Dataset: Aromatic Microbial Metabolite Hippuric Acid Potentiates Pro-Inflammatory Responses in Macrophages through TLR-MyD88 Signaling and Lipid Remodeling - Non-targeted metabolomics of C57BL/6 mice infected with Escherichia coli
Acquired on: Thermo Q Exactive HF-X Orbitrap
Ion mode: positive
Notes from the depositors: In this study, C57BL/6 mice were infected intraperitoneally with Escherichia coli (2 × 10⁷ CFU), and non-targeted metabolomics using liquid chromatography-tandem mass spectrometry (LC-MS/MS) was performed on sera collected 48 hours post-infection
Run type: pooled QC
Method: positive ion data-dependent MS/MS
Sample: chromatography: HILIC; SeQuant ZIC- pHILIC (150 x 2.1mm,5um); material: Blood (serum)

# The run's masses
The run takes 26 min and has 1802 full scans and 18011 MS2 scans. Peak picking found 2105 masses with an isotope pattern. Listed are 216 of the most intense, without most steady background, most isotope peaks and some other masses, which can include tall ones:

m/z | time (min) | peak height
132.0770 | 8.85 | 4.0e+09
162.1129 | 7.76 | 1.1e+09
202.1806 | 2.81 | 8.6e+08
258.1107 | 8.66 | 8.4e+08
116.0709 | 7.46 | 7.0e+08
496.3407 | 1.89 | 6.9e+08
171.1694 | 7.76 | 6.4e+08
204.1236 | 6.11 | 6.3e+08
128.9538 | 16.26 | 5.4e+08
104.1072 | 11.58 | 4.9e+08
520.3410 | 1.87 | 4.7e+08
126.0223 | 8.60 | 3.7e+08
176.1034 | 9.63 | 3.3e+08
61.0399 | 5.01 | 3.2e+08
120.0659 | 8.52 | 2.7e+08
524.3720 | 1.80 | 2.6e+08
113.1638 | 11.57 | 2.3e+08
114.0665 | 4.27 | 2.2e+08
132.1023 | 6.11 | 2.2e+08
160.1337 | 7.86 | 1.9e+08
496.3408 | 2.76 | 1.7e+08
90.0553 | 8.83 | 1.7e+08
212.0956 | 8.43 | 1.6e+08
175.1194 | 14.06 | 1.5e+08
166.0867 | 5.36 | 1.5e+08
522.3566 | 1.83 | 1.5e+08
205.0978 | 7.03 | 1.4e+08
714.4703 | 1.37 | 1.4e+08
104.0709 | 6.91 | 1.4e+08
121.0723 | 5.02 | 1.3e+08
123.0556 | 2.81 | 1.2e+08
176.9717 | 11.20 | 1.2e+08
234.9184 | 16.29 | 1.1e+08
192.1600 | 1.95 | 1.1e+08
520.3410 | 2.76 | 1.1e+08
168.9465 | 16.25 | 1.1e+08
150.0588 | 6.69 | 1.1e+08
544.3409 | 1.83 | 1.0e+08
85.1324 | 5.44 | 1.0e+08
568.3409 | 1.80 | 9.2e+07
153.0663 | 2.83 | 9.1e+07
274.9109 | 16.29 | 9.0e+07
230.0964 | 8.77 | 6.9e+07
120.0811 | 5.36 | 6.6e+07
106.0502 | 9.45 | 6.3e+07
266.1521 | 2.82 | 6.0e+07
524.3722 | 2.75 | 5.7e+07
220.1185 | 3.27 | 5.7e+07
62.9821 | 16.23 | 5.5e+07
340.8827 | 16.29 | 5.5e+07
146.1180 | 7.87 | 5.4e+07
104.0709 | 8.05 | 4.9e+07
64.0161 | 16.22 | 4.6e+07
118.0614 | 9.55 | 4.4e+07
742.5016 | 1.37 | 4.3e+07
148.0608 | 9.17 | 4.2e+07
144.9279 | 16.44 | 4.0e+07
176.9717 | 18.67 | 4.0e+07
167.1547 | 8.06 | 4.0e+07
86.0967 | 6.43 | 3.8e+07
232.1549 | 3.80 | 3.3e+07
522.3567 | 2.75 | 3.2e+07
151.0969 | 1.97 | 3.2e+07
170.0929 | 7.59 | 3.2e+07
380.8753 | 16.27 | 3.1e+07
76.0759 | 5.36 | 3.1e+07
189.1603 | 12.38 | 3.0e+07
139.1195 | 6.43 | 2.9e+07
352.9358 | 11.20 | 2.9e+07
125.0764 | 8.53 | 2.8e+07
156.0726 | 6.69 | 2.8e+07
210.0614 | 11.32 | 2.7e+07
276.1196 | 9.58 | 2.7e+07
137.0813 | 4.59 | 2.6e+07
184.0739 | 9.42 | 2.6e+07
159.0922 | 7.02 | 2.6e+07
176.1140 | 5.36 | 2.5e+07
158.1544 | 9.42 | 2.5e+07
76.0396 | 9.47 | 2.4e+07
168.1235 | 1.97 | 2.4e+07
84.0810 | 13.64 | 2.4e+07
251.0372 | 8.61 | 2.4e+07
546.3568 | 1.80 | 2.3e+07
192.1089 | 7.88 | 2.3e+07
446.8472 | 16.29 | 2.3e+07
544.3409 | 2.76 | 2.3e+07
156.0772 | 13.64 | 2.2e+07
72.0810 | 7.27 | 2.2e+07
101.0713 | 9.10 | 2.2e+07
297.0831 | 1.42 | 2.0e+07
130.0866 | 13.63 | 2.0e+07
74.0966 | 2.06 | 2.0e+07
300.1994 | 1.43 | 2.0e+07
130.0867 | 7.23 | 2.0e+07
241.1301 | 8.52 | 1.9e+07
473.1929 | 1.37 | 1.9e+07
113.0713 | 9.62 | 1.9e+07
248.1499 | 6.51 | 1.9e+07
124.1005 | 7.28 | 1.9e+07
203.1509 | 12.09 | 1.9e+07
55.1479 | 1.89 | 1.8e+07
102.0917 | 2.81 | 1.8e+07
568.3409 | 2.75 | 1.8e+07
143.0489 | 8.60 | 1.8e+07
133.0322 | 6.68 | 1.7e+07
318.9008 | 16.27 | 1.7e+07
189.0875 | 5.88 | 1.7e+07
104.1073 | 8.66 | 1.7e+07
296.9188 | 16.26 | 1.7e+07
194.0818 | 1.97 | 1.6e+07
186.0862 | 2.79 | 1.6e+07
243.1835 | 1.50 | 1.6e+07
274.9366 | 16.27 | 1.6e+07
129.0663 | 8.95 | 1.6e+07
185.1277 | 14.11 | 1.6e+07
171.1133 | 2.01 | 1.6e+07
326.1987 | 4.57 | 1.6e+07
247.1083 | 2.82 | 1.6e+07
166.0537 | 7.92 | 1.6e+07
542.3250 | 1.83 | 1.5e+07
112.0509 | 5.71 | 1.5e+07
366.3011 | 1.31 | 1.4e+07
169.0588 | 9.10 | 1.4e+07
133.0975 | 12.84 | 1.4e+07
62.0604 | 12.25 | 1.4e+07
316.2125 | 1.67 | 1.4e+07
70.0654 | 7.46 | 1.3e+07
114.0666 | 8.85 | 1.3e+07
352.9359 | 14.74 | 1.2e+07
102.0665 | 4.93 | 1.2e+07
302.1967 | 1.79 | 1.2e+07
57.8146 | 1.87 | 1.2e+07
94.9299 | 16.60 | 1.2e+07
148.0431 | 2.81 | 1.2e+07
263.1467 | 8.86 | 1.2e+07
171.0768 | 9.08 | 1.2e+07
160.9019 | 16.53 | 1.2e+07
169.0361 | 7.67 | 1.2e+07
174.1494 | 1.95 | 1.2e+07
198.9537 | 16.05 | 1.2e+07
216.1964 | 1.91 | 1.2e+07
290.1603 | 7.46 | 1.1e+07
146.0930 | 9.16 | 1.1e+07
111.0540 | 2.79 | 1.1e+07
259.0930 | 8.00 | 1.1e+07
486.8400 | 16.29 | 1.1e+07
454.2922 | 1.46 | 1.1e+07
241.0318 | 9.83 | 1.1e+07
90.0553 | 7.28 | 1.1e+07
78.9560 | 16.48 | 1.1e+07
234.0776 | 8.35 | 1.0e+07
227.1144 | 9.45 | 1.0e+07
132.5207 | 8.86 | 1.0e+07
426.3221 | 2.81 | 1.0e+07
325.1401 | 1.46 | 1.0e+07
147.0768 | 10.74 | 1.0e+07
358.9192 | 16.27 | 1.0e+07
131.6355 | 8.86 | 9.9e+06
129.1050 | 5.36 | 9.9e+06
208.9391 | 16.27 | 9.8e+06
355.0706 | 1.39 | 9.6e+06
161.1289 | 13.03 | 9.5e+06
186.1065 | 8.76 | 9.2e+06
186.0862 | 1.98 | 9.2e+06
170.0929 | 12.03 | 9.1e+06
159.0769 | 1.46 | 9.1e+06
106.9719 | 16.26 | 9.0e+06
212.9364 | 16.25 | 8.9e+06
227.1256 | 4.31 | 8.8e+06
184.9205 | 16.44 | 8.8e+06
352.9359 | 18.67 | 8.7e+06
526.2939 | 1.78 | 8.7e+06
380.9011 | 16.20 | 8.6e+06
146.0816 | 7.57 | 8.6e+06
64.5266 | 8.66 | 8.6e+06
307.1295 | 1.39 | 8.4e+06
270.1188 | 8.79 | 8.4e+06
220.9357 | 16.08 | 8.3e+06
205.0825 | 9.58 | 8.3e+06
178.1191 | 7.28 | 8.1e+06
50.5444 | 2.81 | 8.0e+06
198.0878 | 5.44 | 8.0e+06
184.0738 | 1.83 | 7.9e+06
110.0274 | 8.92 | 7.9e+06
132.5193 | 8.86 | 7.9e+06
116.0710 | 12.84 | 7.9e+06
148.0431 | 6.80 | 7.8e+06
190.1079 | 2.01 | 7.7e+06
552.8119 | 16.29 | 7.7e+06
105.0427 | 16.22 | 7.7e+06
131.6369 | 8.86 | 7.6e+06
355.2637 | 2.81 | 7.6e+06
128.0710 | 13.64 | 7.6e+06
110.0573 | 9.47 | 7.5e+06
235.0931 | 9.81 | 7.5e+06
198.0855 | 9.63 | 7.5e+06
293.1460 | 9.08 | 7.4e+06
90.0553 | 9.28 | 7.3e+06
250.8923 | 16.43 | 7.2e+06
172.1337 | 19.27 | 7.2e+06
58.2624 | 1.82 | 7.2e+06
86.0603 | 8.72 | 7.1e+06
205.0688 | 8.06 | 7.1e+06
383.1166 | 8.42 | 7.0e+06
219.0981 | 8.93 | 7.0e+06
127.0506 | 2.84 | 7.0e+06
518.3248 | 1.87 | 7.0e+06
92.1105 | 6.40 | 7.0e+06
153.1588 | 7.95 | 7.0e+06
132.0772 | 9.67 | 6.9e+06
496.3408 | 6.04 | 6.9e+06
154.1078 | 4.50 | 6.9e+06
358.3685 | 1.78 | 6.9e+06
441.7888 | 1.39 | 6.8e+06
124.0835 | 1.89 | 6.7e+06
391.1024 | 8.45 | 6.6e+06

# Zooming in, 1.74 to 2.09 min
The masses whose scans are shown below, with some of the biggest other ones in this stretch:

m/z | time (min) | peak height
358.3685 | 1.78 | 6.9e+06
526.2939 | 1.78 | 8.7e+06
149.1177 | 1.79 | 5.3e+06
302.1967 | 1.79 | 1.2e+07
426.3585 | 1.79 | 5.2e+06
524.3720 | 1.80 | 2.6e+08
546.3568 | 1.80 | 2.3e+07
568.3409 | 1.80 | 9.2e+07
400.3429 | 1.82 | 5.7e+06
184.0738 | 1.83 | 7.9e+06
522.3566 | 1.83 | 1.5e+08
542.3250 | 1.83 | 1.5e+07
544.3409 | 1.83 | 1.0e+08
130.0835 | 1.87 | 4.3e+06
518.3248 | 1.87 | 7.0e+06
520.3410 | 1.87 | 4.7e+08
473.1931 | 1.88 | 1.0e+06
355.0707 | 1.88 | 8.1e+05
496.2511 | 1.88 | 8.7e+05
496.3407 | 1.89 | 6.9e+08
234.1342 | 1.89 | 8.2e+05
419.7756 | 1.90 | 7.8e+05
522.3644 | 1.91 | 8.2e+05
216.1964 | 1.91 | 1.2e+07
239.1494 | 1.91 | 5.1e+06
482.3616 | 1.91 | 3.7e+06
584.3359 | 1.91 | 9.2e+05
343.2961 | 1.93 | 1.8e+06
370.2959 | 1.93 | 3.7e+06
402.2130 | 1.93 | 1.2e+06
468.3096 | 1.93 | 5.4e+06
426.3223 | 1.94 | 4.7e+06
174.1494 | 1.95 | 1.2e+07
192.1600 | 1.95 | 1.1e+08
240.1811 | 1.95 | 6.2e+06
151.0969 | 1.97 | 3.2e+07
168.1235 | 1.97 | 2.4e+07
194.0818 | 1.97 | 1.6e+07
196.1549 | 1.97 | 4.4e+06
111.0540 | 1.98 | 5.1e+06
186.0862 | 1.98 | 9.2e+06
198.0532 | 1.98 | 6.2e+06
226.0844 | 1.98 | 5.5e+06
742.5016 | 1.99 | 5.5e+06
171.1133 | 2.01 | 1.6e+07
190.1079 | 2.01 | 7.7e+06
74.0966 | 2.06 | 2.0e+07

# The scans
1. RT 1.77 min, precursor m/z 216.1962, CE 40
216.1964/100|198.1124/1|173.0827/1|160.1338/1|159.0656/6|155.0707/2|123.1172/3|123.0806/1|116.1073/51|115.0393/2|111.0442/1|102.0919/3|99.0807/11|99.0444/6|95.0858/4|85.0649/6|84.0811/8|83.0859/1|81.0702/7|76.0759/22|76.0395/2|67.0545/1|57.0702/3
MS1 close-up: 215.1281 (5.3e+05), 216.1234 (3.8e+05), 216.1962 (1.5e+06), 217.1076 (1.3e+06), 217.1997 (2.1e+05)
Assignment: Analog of 4-Hydroxy-1-(2-hydroxyethyl)-2,2,6,6-tetramethylpiperidine (CC1(C)CC(O)CC(C)(C)N1CCO); mass difference +14.0157, +CH2. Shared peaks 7, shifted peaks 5. Ion C12H26NO2+, neutral C12H25NO2. Treat the relationship as a lead only.
Peak assignments: m/z 57.0702 C4H9+; m/z 67.0545 C5H7+; m/z 76.0759 C3H10NO+; m/z 81.0702 C6H9+; m/z 83.0859 C6H11+; m/z 84.0811 C5H10N+; m/z 85.0649 C5H9O+; m/z 95.0858 C7H11+; m/z 99.0807 C6H11O+; m/z 102.0919 C5H12NO+; m/z 116.1073 C6H14NO+; m/z 123.1172 C9H15+; m/z 216.1964 C12H26NO2+ precursor

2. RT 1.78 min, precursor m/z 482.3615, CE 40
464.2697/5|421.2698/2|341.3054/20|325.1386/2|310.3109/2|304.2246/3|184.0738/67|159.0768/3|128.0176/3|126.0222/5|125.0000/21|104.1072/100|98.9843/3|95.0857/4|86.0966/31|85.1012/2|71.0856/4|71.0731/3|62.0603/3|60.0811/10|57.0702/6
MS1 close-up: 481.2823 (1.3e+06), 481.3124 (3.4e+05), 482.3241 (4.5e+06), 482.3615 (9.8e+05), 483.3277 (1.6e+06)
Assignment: Likely formula C24H52NO6P ([M+H]+, ion C24H53NO6P+). (p = 0.93) Likely class: Glycerophospholipids. The spectrum may be mixed.
Peak assignments: m/z 57.0702 C4H9+; m/z 60.0811 C3H10N+; m/z 86.0966 C5H12N+; m/z 104.1072 C5H14NO+; m/z 125.0000 C2H6O4P+; m/z 184.0738 C5H15NO4P+; m/z 341.3054 C21H41O3+

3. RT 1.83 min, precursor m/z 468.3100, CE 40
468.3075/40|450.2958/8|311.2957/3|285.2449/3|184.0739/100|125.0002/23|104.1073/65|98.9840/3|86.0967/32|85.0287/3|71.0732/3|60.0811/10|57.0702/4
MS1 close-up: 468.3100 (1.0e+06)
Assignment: Lipid: LPC 14:0 (C22H46NO7P, [M+H]+). The spectrum gives chain length, not branching or attachment site.
Peak assignments: m/z 60.0811 C3H10N+; m/z 86.0967 C5H12N+; m/z 104.1073 C5H14NO+; m/z 125.0002 C2H6O4P+; m/z 184.0739 C5H15NO4P+; m/z 468.3075 C22H47NO7P+ precursor

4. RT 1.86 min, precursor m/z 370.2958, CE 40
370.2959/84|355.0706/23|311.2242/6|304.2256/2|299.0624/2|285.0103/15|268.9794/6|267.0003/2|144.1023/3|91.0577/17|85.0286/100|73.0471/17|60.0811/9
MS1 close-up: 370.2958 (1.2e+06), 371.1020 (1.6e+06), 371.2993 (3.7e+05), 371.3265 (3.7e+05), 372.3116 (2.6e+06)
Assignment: Lipid: CAR 14:1 (C21H39NO4, [M+H]+). The chain is known only by its carbons and double bonds.
Peak assignments: m/z 60.0811 C3H10N+; m/z 85.0286 C4H5O2+; m/z 370.2959 C21H40NO4+ precursor

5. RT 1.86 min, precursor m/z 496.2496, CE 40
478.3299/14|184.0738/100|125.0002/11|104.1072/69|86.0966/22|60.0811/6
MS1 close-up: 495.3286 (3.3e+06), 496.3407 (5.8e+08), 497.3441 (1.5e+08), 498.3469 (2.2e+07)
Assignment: Low-mass fragments fit 104.1072 C5H14NO+, 86.0966 C5H12N+, 60.0811 C3H10N+. Often a marker: 104.1072 (choline); isomers are possible. The spectrum may be mixed.

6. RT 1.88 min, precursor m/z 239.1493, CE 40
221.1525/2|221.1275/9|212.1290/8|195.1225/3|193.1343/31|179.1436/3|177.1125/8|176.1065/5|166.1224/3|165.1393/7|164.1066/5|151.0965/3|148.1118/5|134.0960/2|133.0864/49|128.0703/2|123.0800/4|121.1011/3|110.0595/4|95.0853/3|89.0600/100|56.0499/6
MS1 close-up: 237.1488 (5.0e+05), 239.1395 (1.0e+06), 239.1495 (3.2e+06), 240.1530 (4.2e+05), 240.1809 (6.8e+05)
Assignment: Low-mass fragments fit 165.1393 C10H17N2+, 133.0864 C6H13O3+, 89.0600 C4H9O2+, 56.0499 C3H6N+. Often a marker: 133.0864 (polyethylene glycol unit), 89.0600 (polyethylene glycol unit); isomers are possible.

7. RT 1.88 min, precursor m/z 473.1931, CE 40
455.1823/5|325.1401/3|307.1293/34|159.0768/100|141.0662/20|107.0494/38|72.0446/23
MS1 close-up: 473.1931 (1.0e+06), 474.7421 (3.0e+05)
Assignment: Tentative composition C24H29N2O8+. (p = 0.82).
Peak assignments: m/z 72.0446 C3H6NO+; m/z 107.0494 C7H7O+; m/z 141.0662 C6H9N2O2+; m/z 159.0768 C6H11N2O3+; m/z 307.1293 C15H19N2O5+; m/z 455.1823 C24H27N2O7+ (loss of H2O)

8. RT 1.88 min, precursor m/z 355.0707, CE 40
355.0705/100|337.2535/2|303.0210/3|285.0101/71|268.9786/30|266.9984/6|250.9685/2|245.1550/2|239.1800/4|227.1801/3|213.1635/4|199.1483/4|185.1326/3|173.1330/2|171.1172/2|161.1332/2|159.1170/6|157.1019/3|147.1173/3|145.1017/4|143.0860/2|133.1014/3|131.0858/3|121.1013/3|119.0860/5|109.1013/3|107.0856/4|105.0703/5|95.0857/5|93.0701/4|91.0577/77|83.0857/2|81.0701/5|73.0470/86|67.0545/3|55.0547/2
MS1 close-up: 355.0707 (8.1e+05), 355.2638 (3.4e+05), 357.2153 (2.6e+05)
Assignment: Reads as siloxane background ion. (p = 0.95)

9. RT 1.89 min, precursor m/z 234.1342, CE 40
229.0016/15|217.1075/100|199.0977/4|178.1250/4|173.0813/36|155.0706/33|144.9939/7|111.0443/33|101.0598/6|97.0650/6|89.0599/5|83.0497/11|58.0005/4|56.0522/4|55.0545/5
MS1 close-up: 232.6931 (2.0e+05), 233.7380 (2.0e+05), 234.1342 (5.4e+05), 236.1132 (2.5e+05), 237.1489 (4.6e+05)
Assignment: [M+NH4]+ of C10H16O5; probably Lactone G (AA-DEG), O=C1CCCCC(=O)OCCOCCO1 or a near isomer. (p = 0.82).
Peak assignments: m/z 55.0545 C4H7+; m/z 83.0497 C5H7O+; m/z 89.0599 C4H9O2+; m/z 97.0650 C6H9O+; m/z 101.0598 C5H9O2+; m/z 111.0443 C6H7O2+; m/z 155.0706 C8H11O3+; m/z 173.0813 C8H13O4+ (loss of C2H7NO); m/z 199.0977 C10H15O4+ (loss of H2O + NH3); m/z 217.1075 C10H17O5+ (loss of NH3)
Possible structures for C10H16O5 [M+NH4]+ (probability): Lactone G (AA-DEG), O=C1CCCCC(=O)OCCOCCO1 0.42; not listed 0.58

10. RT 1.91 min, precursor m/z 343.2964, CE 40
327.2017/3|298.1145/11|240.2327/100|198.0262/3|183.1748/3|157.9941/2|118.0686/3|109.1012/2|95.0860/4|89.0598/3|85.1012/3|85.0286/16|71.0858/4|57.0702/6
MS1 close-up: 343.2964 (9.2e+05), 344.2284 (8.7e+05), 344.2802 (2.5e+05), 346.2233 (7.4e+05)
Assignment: Tentative: Lauramidopropyl betaine (C19H38N2O3, [M+H]+), CCCCCCCCCCCC(=O)NCCC[N+](C)(C)CC(=O)[O-], or a close isomer. Chain isomers are possible. (Organic acids and derivatives > Carboxylic acids and derivatives).
Peak assignments: m/z 57.0702 C4H9+; m/z 71.0858 C5H11+; m/z 85.1012 C6H13+; m/z 95.0860 C7H11+; m/z 109.1012 C8H13+; m/z 183.1748 C12H23O+; m/z 240.2327 C15H30NO+

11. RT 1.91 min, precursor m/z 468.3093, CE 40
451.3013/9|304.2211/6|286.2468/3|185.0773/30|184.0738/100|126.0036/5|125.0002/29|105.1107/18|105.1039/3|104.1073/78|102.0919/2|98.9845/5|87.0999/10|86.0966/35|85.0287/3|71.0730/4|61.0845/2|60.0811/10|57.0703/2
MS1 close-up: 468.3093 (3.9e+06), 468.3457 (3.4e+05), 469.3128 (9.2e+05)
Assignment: [M+H]+ of LPC 14:0, C22H46NO7P (rule-based lipid annotation). Branching and the place of the chain on the backbone are not determined.
Peak assignments: m/z 60.0811 C3H10N+; m/z 86.0966 C5H12N+; m/z 98.9845 H4O4P+; m/z 104.1073 C5H14NO+; m/z 125.0002 C2H6O4P+; m/z 184.0738 C5H15NO4P+

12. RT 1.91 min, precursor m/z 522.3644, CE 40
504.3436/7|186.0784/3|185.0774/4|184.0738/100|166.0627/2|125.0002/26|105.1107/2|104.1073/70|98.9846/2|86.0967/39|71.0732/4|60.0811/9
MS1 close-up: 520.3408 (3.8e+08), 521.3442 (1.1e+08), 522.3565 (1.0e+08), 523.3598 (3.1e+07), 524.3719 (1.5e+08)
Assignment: Low-mass fragments fit 104.1073 C5H14NO+, 86.0967 C5H12N+, 60.0811 C3H10N+. Often a marker: 104.1073 (choline); isomers are possible. The spectrum may be mixed.

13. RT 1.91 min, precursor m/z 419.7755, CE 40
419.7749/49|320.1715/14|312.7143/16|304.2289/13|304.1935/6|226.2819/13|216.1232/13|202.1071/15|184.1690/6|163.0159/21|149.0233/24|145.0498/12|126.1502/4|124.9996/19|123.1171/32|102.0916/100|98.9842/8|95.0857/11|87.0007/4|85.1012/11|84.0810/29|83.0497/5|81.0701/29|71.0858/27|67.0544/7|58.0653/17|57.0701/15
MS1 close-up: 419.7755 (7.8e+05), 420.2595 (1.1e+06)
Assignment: Low-mass fragments fit 149.0233 C8H5O3+, 145.0498 C6H9O4+, 123.1171 C9H15+, 102.0916 C5H12NO+, 95.0857 C7H11+, 85.1012 C6H13+, 84.0810 C5H10N+, 81.0701 C6H9+, 71.0858 C5H11+, 67.0544 C5H7+, 58.0653 C3H8N+, 57.0701 C4H9+. Often a marker: 149.0233 (phthalate), 84.0810 (lysine or pipecolate immonium); isomers are possible. The spectrum may be mixed.

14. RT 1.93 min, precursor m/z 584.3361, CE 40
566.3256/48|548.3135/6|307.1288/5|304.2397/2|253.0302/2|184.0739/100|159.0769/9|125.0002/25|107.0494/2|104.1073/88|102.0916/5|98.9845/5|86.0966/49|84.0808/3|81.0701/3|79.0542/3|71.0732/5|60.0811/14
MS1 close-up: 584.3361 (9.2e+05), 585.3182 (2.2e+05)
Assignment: A weak lead: LPC 22:6;O, C30H50NO8P, [M+H]+. (p = 0.59).
Peak assignments: m/z 60.0811 C3H10N+; m/z 86.0966 C5H12N+; m/z 98.9845 H4O4P+; m/z 102.0916 C5H12NO+; m/z 104.1073 C5H14NO+; m/z 125.0002 C2H6O4P+; m/z 184.0739 C5H15NO4P+; m/z 548.3135 C30H47NO6P+ (loss of 2 H2O); m/z 566.3256 C30H49NO7P+ (loss of H2O)

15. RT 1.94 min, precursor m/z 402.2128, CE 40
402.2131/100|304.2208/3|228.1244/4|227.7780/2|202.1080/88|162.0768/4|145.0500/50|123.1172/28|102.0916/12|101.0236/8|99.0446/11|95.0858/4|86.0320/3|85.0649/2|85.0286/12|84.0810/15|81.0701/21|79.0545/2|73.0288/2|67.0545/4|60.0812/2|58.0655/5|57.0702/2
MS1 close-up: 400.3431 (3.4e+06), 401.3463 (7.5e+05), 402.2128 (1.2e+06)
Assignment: Likely formula C19H31NO8 ([M+H]+, ion C19H32NO8+). (p = 0.94). Likely class: Carboxylic acids and derivatives.
Peak assignments: m/z 58.0655 C3H8N+; m/z 67.0545 C5H7+; m/z 81.0701 C6H9+; m/z 84.0810 C5H10N+; m/z 85.0286 C4H5O2+; m/z 95.0858 C7H11+; m/z 99.0446 C5H7O2+; m/z 101.0236 C4H5O3+; m/z 102.0916 C5H12NO+; m/z 123.1172 C9H15+; m/z 145.0500 C6H9O4+; m/z 162.0768 C6H12NO4+; m/z 202.1080 C9H16NO4+; m/z 228.1244 C11H18NO4+; m/z 402.2131 C19H32NO8+ precursor
Possible structures for C19H31NO8 [M+H]+ (probability): CC1(C)CC(OC(=O)CCC(=O)O)CC(C)(C)N1CCOC(=O)CCC(=O)O (in silico) 0.22; not listed 0.78

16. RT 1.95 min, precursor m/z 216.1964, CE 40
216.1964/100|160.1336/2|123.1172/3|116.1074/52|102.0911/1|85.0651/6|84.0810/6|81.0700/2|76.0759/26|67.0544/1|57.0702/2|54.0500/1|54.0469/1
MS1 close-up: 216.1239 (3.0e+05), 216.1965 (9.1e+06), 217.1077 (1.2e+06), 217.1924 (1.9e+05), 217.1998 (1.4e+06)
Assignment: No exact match. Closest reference: 4-Hydroxy-1-(2-hydroxyethyl)-2,2,6,6-tetramethylpiperidine, CC1(C)CC(O)CC(C)(C)N1CCO ([M+H]+ 202.1802), shifted by +14.0157 (+CH2). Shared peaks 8, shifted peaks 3. Likely C12H25NO2, observed as [M+H]+. Suggests one more CH2 (methylated form or homolog). The formula is firmer than the structure.
Peak assignments: m/z 57.0702 C4H9+; m/z 67.0544 C5H7+; m/z 76.0759 C3H10NO+; m/z 81.0700 C6H9+; m/z 84.0810 C5H10N+; m/z 85.0651 C5H9O+; m/z 102.0911 C5H12NO+; m/z 116.1074 C6H14NO+; m/z 123.1172 C9H15+; m/z 216.1964 C12H26NO2+ precursor

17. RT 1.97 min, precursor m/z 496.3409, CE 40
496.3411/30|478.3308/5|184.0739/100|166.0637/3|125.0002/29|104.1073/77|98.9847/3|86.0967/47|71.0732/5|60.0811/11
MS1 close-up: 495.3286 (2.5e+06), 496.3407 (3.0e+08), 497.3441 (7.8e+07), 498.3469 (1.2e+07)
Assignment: lysophosphatidylcholine; LPC 16:0; C24H50NO7P; [M+H]+.
Peak assignments: m/z 60.0811 C3H10N+; m/z 86.0967 C5H12N+; m/z 104.1073 C5H14NO+; m/z 125.0002 C2H6O4P+; m/z 184.0739 C5H15NO4P+; m/z 478.3308 C24H49NO6P+ (loss of H2O); m/z 496.3411 C24H51NO7P+ precursor

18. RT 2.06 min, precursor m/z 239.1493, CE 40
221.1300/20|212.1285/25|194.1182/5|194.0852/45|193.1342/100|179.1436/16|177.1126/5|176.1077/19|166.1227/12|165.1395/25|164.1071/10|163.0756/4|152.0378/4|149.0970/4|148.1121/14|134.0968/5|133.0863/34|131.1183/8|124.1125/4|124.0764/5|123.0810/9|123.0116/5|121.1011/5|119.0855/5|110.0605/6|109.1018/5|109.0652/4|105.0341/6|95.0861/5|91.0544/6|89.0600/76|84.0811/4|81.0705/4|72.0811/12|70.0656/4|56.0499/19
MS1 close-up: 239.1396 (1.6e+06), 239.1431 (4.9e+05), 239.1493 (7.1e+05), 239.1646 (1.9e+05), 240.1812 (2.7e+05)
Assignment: Low-mass fragments fit 166.1227 C10H16NO+, 165.1395 C10H17N2+, 164.1071 C10H14NO+, 134.0968 C9H12N+, 133.0863 C6H13O3+, 131.1183 C6H15N2O+, 110.0605 C6H8NO+, 89.0600 C4H9O2+, 72.0811 C4H10N+, 56.0499 C3H6N+. Often a marker: 133.0863 (polyethylene glycol unit), 89.0600 (polyethylene glycol unit); isomers are possible. The spectrum may be mixed.

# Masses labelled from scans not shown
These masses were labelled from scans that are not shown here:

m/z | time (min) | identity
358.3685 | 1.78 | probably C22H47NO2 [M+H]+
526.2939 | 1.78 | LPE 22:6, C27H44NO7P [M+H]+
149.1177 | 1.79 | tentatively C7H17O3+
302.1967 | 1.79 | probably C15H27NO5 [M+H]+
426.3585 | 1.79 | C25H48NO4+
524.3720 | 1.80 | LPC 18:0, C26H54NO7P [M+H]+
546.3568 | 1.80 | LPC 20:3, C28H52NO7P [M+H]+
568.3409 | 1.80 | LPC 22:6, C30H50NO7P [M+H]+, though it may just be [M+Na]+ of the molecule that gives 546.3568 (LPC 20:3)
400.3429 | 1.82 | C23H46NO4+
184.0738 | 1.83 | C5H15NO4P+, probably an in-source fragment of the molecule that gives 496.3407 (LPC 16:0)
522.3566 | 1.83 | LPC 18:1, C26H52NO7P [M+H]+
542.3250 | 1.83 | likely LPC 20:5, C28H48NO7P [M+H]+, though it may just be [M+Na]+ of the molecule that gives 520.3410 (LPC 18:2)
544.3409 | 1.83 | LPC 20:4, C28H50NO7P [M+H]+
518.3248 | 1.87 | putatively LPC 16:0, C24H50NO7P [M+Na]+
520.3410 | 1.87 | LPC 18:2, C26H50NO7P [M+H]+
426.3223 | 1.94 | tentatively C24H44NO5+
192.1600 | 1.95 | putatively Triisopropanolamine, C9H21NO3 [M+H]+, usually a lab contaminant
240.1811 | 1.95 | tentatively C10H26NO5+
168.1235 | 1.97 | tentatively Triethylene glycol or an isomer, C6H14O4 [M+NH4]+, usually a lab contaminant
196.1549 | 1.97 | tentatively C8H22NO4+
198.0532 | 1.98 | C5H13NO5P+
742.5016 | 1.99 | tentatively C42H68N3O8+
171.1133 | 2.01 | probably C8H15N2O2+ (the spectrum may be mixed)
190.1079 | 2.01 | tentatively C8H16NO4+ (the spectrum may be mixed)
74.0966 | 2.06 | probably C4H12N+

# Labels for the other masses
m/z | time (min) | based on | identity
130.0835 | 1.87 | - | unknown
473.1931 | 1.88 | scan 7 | tentatively C24H29N2O8+
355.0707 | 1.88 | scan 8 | probably a siloxane background ion
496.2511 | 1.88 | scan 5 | unknown
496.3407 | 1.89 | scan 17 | LPC 16:0, C24H50NO7P [M+H]+
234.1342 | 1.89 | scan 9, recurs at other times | likely Lactone G (AA-DEG) or an isomer, C10H16O5 [M+NH4]+, usually a lab contaminant (perhaps background, or a peak's tail)
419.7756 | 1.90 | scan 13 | unknown
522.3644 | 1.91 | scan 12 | unknown
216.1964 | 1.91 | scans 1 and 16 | probably C12H25NO2 [M+H]+
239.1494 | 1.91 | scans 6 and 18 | unknown
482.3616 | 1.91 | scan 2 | probably C24H52NO6P [M+H]+ (the spectrum may be mixed)
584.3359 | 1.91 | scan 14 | tentatively LPC 22:6;O, C30H50NO8P [M+H]+
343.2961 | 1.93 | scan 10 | tentatively Lauramidopropyl betaine or an isomer, C19H38N2O3 [M+H]+, usually a lab contaminant
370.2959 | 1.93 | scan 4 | CAR 14:1, C21H39NO4 [M+H]+
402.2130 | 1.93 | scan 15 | probably C19H31NO8 [M+H]+
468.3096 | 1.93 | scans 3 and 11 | LPC 14:0, C22H46NO7P [M+H]+
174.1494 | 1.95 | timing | probably [M+H-H2O]+ of the molecule that gives 192.1600 (putatively Triisopropanolamine), usually a lab contaminant
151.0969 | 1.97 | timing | probably [M+H]+ of the molecule that gives 168.1235 (tentatively Triethylene glycol or an isomer), usually a lab contaminant
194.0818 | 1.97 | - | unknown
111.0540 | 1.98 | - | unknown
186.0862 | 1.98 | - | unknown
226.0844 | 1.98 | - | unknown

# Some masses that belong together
- At 1.89 min, 2 masses probably come from one molecule, LPC 16:0 (C24H50NO7P): 496.3407 [M+H]+ and 184.0738 fragment.
- At 1.95 min, 2 masses probably come from one molecule, putatively Triisopropanolamine (C9H21NO3), usually a lab contaminant: 192.1600 [M+H]+ and 174.1494 [M+H-H2O]+.
- At 1.97 min, 2 masses probably come from one molecule, tentatively Triethylene glycol or an isomer (C6H14O4), usually a lab contaminant: 168.1235 [M+NH4]+ and 151.0969 [M+H]+.